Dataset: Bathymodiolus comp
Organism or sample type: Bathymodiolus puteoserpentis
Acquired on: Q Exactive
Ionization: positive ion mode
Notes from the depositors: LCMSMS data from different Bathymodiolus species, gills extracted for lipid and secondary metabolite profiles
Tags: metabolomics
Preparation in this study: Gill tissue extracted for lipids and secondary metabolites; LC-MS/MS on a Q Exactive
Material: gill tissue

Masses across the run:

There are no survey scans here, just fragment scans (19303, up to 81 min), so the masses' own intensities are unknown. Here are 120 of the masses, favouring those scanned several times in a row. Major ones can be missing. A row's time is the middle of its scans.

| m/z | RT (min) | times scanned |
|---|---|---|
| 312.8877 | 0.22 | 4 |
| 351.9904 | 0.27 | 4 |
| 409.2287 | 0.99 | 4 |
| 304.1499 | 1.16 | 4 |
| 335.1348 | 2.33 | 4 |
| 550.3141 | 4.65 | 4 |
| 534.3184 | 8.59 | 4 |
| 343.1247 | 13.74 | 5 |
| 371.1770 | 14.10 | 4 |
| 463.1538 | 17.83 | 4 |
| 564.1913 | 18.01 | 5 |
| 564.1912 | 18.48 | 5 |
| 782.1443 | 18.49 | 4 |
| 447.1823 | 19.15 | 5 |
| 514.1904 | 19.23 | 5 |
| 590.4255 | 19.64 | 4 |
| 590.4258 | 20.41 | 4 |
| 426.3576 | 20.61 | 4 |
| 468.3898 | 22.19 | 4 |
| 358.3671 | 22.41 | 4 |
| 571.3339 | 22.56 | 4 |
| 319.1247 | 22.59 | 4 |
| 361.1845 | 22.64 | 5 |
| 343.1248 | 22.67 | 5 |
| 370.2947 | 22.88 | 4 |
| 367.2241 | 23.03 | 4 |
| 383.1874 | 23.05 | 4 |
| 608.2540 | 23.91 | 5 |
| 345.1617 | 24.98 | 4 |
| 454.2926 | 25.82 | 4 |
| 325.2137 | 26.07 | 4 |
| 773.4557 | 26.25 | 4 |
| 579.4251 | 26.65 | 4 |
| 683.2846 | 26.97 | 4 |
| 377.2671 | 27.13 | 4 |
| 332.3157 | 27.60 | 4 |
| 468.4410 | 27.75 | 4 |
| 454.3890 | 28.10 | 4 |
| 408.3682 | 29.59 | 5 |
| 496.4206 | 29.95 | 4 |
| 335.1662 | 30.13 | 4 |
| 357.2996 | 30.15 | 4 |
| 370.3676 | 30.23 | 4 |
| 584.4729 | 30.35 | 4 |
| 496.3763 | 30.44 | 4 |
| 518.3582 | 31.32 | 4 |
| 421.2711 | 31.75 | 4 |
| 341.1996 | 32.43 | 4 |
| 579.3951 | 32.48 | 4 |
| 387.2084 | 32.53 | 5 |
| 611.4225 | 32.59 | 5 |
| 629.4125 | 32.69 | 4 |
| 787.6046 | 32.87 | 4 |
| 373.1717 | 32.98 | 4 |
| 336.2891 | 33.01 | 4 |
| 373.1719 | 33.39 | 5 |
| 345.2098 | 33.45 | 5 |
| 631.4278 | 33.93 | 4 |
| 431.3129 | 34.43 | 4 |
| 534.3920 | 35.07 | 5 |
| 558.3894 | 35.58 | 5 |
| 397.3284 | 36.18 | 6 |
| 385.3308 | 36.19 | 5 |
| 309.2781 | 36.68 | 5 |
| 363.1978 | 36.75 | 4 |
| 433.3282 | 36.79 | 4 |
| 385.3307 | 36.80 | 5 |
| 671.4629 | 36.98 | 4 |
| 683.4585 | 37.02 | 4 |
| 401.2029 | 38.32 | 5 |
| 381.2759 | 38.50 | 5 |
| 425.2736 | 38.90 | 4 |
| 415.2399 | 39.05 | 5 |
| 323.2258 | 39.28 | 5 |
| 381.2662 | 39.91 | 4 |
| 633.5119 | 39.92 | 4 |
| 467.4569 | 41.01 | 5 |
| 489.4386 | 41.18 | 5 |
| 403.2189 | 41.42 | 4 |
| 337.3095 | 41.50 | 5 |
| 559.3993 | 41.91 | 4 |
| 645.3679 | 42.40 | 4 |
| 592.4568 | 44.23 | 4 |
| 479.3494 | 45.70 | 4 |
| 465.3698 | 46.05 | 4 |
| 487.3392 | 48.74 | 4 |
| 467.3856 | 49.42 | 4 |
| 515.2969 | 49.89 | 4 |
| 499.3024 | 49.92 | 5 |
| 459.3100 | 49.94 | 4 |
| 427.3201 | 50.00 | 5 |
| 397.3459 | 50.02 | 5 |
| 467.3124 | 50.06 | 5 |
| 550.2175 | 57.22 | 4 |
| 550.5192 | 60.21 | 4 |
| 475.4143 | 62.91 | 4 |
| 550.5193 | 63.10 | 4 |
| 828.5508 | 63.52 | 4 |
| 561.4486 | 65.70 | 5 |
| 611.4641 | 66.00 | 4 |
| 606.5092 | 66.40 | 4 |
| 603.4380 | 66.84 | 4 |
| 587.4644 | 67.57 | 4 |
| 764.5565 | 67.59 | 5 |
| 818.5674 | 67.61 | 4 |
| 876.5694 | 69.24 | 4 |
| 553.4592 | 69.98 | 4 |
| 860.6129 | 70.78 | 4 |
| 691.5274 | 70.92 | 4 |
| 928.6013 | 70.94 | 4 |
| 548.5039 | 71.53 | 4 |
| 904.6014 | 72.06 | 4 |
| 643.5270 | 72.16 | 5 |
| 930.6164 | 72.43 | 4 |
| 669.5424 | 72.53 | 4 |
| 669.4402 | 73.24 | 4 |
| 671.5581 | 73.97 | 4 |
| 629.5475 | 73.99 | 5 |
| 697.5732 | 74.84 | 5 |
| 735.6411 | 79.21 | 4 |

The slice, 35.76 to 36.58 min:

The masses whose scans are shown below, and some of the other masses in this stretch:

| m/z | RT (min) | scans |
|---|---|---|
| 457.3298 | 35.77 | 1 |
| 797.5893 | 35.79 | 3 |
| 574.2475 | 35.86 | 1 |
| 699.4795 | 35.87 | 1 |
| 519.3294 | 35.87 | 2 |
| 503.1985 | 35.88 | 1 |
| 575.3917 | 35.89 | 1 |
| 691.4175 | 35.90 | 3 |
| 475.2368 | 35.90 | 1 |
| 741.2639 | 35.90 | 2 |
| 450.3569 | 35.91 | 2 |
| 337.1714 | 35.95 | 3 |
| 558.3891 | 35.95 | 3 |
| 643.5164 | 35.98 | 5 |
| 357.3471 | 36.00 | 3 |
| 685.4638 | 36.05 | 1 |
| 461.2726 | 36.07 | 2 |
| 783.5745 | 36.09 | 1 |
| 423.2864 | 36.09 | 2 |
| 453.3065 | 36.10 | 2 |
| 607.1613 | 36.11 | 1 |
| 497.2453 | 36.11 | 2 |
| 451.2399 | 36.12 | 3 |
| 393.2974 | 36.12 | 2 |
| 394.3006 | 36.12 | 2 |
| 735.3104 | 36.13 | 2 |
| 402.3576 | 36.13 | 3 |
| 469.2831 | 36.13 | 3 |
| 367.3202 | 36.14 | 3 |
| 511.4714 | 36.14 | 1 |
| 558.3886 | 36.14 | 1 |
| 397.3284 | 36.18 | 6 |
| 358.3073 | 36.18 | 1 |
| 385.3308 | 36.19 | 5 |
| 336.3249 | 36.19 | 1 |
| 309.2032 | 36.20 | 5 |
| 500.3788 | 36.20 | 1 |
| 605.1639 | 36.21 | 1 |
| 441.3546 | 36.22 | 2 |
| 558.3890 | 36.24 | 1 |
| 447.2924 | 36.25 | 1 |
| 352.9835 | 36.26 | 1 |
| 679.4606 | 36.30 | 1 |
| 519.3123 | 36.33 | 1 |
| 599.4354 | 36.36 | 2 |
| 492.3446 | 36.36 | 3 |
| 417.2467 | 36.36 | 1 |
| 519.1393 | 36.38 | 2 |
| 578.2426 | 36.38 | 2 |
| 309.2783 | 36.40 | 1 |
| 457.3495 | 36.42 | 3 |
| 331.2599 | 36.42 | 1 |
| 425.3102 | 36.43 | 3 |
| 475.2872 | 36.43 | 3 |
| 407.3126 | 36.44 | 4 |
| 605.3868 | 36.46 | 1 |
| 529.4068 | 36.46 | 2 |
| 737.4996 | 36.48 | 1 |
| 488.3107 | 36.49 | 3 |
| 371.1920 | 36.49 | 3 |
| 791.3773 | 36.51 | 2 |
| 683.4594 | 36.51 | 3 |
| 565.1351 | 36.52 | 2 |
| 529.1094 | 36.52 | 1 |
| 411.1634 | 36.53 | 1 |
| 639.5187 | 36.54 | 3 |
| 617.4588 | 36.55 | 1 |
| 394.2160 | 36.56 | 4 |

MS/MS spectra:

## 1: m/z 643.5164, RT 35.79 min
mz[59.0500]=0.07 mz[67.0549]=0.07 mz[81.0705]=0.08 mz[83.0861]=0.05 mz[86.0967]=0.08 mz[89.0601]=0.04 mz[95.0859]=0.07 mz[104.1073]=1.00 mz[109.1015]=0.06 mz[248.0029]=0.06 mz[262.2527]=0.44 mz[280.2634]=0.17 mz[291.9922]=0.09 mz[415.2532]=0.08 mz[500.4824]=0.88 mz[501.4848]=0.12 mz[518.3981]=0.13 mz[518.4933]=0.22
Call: [M+H]+ of C36H71N2O5P; a weak lead is CCCCCCCCCC=CCCC=CC(O)C(COP(=O)(O)CCN)NC(=O)CCCCCCCCCCCCCCC or something close to it. Confidence 0.51.
Ranked candidates for C36H71N2O5P [M+H]+:
0.36 CCCCCCCCCC=CCCC=CC(O)C(COP(=O)(O)CCN)NC(=O)CCCCCCCCCCCCCCC
0.64 something else

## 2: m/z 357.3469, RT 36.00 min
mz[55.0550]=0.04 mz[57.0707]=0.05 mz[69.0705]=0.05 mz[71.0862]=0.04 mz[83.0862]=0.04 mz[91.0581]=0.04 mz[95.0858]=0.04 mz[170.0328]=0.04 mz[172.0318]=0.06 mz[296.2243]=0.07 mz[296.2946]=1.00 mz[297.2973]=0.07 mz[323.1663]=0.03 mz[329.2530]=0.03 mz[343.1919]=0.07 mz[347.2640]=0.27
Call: Tentative composition C21H45N2O2+. Confidence 0.65.
Ranked candidates for C21H44N2O2 [M+H]+:
0.24 3-(hexadecanoylamino)-N,N-dimethylpropan-1-amine oxide, CCCCCCCCCCCCCCCC(=O)NCCC[N+](C)(C)[O-]
0.76 something else

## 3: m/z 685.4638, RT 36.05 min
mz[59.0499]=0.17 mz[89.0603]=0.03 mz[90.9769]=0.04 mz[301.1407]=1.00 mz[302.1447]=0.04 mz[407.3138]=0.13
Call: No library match. Ranked ion formulas (unconfirmed): C36H65N2O10+ 0.09. Low-mass fragments fit 59.0499 C3H7O+.

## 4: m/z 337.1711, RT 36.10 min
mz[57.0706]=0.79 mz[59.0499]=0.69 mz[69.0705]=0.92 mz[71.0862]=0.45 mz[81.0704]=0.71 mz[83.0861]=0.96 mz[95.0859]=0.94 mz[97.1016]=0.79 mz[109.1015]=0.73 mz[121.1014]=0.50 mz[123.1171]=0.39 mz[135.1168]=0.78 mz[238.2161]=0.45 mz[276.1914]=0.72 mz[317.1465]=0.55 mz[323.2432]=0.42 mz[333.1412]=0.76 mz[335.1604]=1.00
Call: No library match. No confident formula. Low-mass fragments fit 135.1168 C10H15+, 97.1016 C7H13+, 95.0859 C7H11+, 83.0861 C6H11+, 69.0705 C5H9+.

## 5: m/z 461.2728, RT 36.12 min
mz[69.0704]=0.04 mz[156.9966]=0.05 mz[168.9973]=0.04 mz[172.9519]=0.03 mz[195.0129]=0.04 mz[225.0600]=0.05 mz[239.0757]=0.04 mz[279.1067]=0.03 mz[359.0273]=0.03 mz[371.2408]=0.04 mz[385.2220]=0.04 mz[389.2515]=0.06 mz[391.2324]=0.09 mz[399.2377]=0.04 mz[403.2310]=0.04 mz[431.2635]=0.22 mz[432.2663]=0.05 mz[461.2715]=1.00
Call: Tentative composition C21H42NaO9+. A better scan would help confirm this. Confidence 0.80.

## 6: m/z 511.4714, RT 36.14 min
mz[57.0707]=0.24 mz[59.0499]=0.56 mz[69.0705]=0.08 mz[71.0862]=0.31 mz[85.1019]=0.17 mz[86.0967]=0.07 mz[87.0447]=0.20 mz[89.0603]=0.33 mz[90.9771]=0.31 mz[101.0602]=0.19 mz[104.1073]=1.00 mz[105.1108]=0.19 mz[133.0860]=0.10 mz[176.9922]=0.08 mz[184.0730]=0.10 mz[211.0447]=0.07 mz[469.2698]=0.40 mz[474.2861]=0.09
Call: Tentative composition C32H63O4+. Confidence 0.58.

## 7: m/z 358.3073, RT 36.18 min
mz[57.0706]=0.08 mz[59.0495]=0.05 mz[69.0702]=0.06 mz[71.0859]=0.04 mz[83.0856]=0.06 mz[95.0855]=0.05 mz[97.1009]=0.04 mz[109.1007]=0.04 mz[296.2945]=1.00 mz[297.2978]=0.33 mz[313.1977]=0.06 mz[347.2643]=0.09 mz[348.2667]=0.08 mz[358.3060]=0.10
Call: Tentative composition C22H41NNaO+. This ion alone may not settle the call.

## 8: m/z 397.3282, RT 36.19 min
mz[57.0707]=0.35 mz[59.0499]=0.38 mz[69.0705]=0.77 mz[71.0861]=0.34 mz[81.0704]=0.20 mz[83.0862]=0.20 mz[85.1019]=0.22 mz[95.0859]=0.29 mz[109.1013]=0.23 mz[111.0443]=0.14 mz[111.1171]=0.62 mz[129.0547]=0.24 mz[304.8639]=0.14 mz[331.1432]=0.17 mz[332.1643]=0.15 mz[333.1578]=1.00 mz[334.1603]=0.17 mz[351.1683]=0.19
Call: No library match. No confident formula. Low-mass fragments fit 111.1171 C8H15+, 95.0859 C7H11+, 71.0861 C5H11+, 69.0705 C5H9+, 59.0499 C3H7O+.

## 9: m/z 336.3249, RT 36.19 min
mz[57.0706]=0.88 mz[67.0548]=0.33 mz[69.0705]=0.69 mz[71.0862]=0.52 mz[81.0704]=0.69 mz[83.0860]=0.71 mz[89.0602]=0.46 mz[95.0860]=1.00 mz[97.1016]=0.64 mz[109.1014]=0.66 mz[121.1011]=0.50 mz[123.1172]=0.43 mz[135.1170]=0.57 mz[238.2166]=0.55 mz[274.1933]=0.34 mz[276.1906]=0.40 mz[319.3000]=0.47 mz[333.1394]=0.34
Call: Tentative composition C22H42NO+. A better scan would help confirm this. Confidence 0.74.

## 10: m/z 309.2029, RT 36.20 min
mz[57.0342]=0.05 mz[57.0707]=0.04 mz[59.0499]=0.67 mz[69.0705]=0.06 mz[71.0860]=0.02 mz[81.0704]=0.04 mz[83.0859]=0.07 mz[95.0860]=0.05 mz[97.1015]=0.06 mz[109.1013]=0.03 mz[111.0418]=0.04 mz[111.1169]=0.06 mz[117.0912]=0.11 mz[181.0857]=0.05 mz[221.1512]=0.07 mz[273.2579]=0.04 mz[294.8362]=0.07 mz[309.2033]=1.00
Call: Tentatively 2,2,4-Trimethyl-1,3-pentadienol diisobutyrate, CC(C)C(=O)OCC(C)(C)C(OC(=O)C(C)C)C(C)C (C16H30O4, [M+Na]+). Confidence 0.50.
Ranked candidates for C16H30O4 [M+Na]+:
0.50 2,2,4-Trimethyl-1,3-pentadienol diisobutyrate, CC(C)C(=O)OCC(C)(C)C(OC(=O)C(C)C)C(C)C
0.50 something else

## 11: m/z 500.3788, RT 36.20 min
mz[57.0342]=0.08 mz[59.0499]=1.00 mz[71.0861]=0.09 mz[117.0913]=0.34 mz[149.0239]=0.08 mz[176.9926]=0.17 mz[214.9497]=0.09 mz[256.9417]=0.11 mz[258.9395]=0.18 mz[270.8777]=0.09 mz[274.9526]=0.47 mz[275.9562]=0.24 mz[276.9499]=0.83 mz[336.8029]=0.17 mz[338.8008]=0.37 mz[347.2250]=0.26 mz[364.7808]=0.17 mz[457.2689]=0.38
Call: [M+NH4]+ of C24H50O9, probably PPG (8), CC(O)COC(C)COC(C)COC(C)COC(C)COC(C)COC(C)COC(C)CO. Much of the strong signal is not assigned to this ion.

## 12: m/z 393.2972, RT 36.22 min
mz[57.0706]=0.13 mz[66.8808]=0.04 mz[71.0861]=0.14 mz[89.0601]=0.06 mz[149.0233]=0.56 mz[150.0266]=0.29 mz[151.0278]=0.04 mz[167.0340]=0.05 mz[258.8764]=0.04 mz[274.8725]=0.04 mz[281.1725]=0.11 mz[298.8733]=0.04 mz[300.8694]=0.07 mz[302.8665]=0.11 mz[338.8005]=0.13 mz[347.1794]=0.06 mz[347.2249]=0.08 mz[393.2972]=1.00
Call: Likely formula C22H42O4 ([M+Na]+, ion C22H42NaO4+).

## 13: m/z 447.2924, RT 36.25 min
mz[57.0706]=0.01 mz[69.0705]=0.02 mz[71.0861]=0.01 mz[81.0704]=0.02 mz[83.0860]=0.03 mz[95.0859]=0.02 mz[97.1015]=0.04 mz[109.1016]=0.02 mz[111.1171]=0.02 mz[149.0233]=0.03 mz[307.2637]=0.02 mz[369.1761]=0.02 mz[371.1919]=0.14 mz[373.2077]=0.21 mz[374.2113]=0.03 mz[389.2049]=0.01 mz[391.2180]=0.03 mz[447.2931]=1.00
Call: Ion formula C21H44NaO8+; adduct and structure open. This ion alone may not settle the call.

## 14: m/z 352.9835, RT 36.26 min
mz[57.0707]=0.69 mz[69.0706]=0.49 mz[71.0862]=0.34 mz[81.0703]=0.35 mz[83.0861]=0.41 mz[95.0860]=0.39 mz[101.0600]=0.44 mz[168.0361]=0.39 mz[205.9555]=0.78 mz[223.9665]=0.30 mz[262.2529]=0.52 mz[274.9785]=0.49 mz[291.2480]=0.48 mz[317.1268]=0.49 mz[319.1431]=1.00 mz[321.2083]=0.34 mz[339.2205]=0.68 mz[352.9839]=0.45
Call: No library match. No confident formula. Low-mass fragments fit 101.0600 C5H9O2+, 95.0860 C7H11+, 83.0861 C6H11+, 81.0703 C6H9+, 69.0706 C5H9+.

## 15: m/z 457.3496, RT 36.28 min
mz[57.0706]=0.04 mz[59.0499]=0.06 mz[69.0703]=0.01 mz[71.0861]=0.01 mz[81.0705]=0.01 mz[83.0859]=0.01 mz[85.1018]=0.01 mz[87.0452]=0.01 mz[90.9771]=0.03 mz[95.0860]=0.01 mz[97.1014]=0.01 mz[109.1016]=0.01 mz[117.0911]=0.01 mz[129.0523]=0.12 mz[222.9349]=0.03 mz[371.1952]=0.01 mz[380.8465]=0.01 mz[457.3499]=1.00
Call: Tentative composition C24H50NaO6+. Confidence 0.61.

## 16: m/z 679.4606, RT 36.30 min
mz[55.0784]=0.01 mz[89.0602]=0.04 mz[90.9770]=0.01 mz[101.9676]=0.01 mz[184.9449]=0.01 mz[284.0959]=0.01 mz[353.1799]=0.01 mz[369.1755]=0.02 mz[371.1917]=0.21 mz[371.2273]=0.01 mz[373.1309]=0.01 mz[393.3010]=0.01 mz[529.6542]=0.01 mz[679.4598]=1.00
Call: [M+Na]+ of C33H68O12, probably PPG (11), CC(O)COC(C)COC(C)COC(C)COC(C)COC(C)COC(C)COC(C)COC(C)COC(C)COC(C)CO. Confidence 0.79. Class: Organooxygen compounds. This ion alone may not settle the call.

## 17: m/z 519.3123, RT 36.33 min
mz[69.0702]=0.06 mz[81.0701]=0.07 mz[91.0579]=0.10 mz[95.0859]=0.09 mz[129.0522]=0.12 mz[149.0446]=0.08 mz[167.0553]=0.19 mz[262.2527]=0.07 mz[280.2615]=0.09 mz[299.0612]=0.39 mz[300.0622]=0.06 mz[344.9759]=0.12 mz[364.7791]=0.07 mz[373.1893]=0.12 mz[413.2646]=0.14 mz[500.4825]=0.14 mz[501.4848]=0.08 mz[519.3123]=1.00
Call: Likely siloxane background ion. A better scan would help confirm this. Confidence 0.93.

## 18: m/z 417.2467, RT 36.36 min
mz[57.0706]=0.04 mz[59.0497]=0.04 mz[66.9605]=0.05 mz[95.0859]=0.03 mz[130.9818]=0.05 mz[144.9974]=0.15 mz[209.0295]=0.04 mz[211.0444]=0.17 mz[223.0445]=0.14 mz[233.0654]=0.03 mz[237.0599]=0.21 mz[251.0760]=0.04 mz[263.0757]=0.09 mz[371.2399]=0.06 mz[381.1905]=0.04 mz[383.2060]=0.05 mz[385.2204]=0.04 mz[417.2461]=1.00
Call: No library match. No confident formula. Low-mass fragments fit 95.0859 C7H11+, 59.0497 C3H7O+, 57.0706 C4H9+.

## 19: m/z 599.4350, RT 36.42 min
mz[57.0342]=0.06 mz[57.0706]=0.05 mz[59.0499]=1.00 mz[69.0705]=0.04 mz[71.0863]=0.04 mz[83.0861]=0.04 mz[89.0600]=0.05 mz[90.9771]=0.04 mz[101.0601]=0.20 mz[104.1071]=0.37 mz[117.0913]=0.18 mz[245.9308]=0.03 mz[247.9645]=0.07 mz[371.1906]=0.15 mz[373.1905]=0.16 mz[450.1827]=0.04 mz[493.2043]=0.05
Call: [M+H]+ of C30H62O11; a weak lead is CC(O)COC(C)COC(C)COC(C)COC(C)COCC(C)OCC(C)OCC(C)OCC(C)OCC(C)O or something close to it. Confidence 0.51. Class: Organooxygen compounds.

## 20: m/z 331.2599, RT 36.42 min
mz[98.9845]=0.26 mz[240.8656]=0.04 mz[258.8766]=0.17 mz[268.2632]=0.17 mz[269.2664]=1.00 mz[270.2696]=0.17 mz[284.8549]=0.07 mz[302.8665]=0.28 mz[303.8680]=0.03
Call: Ion formula C20H36NaO2+; adduct and structure open. This ion alone may not settle the call. Much of the strong signal is not assigned to this ion.

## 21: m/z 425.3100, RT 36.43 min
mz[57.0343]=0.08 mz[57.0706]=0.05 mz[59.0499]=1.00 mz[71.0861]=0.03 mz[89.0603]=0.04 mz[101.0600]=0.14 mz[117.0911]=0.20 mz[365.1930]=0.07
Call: [M+H]+ of C21H44O8, probably PPG (7), CC(O)COC(C)COC(C)COC(C)COC(C)COC(C)COC(C)CO. Confidence 0.71. Class: Organooxygen compounds.
Ranked candidates for C21H44O8 [M+H]+:
0.71 PPG (7), CC(O)COC(C)COC(C)COC(C)COC(C)COC(C)COC(C)CO
0.29 something else

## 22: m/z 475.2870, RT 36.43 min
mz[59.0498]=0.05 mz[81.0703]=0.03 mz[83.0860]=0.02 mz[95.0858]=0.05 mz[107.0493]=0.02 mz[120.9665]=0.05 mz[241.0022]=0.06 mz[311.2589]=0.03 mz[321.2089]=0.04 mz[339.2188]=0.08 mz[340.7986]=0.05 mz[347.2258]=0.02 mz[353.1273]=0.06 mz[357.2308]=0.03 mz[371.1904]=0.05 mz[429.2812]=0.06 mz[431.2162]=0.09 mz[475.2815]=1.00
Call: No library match. No confident formula. Low-mass fragments fit 107.0493 C7H7O+, 95.0858 C7H11+, 83.0860 C6H11+, 81.0703 C6H9+, 59.0498 C3H7O+.

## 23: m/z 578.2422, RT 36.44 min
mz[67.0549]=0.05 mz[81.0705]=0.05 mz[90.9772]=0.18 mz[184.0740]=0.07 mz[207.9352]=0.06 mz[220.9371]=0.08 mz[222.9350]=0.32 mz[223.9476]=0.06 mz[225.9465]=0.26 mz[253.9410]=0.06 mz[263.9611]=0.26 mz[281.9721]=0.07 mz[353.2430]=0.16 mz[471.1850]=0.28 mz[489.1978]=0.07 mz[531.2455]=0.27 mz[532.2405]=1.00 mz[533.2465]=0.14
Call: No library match. Ranked ion formulas (unconfirmed): C24H45NNaO9S2+ 0.09. Low-mass fragments fit 81.0705 C6H9+, 67.0549 C5H7+.

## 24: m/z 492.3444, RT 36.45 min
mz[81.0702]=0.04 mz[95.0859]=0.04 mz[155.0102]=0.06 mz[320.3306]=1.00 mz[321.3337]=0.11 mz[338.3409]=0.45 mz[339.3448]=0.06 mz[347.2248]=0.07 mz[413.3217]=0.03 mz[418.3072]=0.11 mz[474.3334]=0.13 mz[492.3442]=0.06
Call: Ion formula C25H51NO6P+; adduct and structure open.

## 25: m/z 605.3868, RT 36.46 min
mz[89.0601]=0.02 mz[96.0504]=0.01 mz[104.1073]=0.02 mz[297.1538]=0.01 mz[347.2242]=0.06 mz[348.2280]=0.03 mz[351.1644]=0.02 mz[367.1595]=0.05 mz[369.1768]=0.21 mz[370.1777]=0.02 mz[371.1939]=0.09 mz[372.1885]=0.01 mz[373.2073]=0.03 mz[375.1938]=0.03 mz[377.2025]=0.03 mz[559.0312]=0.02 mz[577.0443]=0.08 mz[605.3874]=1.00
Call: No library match. No confident formula. Low-mass fragments fit 104.1073 C5H14NO+, 89.0601 C4H9O2+.

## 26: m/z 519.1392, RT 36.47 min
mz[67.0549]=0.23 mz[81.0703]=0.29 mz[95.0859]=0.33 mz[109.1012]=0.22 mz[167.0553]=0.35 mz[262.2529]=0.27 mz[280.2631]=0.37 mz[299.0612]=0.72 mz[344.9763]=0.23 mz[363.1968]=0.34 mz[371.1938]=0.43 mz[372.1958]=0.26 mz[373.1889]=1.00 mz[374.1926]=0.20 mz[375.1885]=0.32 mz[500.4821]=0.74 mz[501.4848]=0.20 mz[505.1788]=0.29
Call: Likely metal adduct ion. A better scan would help confirm this. Confidence 0.79.

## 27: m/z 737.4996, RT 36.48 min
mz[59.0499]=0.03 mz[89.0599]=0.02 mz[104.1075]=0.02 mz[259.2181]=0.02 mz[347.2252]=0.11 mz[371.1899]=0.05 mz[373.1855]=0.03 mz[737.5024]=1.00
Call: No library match. No confident formula. Low-mass fragments fit 104.1075 C5H14NO+, 89.0599 C4H9O2+. Possible markers: 104.1075 (choline), 89.0599 (polyethylene glycol unit).

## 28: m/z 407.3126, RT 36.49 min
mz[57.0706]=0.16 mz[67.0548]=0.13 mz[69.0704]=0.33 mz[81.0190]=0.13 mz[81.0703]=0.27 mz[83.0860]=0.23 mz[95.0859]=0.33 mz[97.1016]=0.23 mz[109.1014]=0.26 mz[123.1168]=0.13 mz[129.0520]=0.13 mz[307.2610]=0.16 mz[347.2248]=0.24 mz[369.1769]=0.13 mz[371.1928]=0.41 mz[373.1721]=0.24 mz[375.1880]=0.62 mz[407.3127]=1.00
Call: Tentative composition C23H44NaO4+. This ion alone may not settle the call. Confidence 0.88.

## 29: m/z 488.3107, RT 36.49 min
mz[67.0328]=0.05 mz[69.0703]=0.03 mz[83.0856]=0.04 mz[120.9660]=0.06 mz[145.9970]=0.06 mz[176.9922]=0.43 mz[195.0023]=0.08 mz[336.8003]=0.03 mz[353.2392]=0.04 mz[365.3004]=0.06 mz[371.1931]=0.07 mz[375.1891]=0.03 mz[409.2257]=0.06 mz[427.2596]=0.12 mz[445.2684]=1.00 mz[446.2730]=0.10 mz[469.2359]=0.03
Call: Ion formula C23H48NNaO6P+; adduct and structure open.

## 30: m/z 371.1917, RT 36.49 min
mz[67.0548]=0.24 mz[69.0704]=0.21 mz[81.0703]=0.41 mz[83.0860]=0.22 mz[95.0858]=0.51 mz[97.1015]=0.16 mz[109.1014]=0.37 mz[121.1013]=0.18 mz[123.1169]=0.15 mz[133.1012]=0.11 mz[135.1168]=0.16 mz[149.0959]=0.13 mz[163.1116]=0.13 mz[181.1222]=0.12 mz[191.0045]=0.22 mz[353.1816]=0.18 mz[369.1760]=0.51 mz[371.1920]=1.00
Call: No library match. Ranked ion formulas (unconfirmed): C15H31O10+ 0.89. If right, neutral C15H30O10, [M+H]+. Mass differences fit H2O to 353.1816. Low-mass fragments fit 109.1014 C8H13+, 95.0858 C7H11+, 83.0860 C6H11+, 81.0703 C6H9+, 67.0548 C5H7+.

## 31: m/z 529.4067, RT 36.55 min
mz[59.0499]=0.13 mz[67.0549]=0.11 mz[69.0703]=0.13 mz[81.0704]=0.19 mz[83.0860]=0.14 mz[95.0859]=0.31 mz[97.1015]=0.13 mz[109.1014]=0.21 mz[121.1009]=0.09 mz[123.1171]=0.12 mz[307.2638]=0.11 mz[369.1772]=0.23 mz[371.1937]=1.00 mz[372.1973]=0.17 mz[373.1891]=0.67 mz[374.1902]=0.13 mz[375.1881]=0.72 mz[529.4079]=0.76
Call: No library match. No confident formula. Low-mass fragments fit 109.1014 C8H13+, 95.0859 C7H11+, 83.0860 C6H11+, 81.0704 C6H9+, 69.0703 C5H9+.

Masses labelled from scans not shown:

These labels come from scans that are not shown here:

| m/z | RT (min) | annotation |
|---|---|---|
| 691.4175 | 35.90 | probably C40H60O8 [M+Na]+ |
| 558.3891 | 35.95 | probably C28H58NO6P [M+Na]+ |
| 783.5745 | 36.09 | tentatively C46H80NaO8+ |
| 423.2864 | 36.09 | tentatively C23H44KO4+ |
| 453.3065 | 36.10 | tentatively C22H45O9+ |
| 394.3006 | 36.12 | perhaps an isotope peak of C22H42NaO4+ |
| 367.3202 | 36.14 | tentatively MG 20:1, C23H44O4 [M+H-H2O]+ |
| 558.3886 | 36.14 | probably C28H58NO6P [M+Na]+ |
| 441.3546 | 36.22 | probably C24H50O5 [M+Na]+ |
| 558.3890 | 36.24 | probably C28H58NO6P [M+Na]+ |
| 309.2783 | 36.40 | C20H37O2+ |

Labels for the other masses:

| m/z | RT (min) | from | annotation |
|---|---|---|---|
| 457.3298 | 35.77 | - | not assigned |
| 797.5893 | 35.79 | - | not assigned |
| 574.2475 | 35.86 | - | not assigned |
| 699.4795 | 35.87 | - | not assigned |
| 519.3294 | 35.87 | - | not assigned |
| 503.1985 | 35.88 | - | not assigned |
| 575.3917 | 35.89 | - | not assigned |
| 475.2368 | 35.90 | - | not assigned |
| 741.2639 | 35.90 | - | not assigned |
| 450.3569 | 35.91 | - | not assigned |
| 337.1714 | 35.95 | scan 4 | not assigned |
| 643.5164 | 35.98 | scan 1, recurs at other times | tentatively CCCCCCCCCC=CCCC=CC(O)C(COP(=O)(O)CCN)NC(=O)CCCCCCCCCCCCCCC or an isomer, C36H71N2O5P [M+H]+ (perhaps background, or a peak's tail) |
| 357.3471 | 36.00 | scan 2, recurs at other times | tentatively C21H45N2O2+ (perhaps background, or a peak's tail) |
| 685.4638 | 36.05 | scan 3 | not assigned |
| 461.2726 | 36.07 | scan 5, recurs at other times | tentatively C21H42NaO9+ (perhaps background, or a peak's tail) |
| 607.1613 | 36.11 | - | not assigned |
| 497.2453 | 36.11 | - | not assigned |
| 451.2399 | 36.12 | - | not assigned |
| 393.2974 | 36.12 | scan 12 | probably C22H42O4 [M+Na]+ |
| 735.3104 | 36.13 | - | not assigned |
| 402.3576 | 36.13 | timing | probably [M+NH4]+ of the molecule that gives 367.3202 (tentatively MG 20:1) |
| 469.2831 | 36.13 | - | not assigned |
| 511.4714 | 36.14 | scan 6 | tentatively C32H63O4+ |
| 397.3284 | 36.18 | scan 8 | not assigned |
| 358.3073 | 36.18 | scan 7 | tentatively C22H41NNaO+ |
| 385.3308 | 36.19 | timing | probably [M+H]+ of the molecule that gives 367.3202 (tentatively MG 20:1) |
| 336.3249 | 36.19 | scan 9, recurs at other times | tentatively C22H42NO+ (perhaps background, or a peak's tail) |
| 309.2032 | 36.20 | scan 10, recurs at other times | tentatively 2,2,4-Trimethyl-1,3-pentadienol diisobutyrate, C16H30O4 [M+Na]+, usually a lab contaminant (perhaps background, or a peak's tail) |
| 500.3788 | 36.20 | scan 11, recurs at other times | likely PPG (8), C24H50O9 [M+NH4]+ (the spectrum may be mixed), usually a lab contaminant (perhaps background, or a peak's tail) |
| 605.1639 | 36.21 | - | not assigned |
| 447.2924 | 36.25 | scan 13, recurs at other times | probably C21H44NaO8+ (perhaps background, or a peak's tail) |
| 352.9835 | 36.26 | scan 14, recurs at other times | not assigned (perhaps background, or a peak's tail) |
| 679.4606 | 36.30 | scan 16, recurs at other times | likely PPG (11), C33H68O12 [M+Na]+, usually a lab contaminant (perhaps background, or a peak's tail) |
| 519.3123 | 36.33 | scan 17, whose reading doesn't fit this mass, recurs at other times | not assigned (perhaps background, or a peak's tail) |
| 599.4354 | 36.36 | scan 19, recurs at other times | tentatively CC(O)COC(C)COC(C)COC(C)COC(C)COCC(C)OCC(C)OCC(C)OCC(C)OCC(C)O or an isomer, C30H62O11 [M+H]+, usually a lab contaminant (perhaps background, or a peak's tail) |
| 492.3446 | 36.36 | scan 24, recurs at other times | probably C25H51NO6P+ (perhaps background, or a peak's tail) |
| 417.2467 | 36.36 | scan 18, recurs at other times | not assigned (perhaps background, or a peak's tail) |
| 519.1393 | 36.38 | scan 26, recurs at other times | probably a metal adduct ion (perhaps background, or a peak's tail) |
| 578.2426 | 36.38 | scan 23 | not assigned |
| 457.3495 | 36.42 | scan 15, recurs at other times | tentatively C24H50NaO6+ (perhaps background, or a peak's tail) |
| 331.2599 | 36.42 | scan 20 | probably C20H36NaO2+ (the spectrum may be mixed) |
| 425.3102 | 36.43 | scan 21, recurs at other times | likely PPG (7), C21H44O8 [M+H]+, usually a lab contaminant (perhaps background, or a peak's tail) |
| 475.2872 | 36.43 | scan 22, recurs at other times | not assigned (perhaps background, or a peak's tail) |
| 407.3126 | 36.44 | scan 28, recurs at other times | tentatively C23H44NaO4+ (perhaps background, or a peak's tail) |
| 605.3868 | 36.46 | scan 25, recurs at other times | not assigned (perhaps background, or a peak's tail) |
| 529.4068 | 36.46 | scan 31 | not assigned |
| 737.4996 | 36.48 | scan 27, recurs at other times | not assigned (perhaps background, or a peak's tail) |
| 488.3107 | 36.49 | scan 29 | probably C23H48NNaO6P+ |
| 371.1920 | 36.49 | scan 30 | not assigned |
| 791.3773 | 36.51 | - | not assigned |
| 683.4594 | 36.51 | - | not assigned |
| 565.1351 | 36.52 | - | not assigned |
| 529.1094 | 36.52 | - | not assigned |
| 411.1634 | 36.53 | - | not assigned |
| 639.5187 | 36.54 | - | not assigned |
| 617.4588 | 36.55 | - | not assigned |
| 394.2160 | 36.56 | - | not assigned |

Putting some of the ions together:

- At 36.14 min, 3 masses probably come from one molecule, tentatively MG 20:1 (C23H44O4): 367.3202 [M+H-H2O]+, 385.3308 [M+H]+ and 402.3576 [M+NH4]+.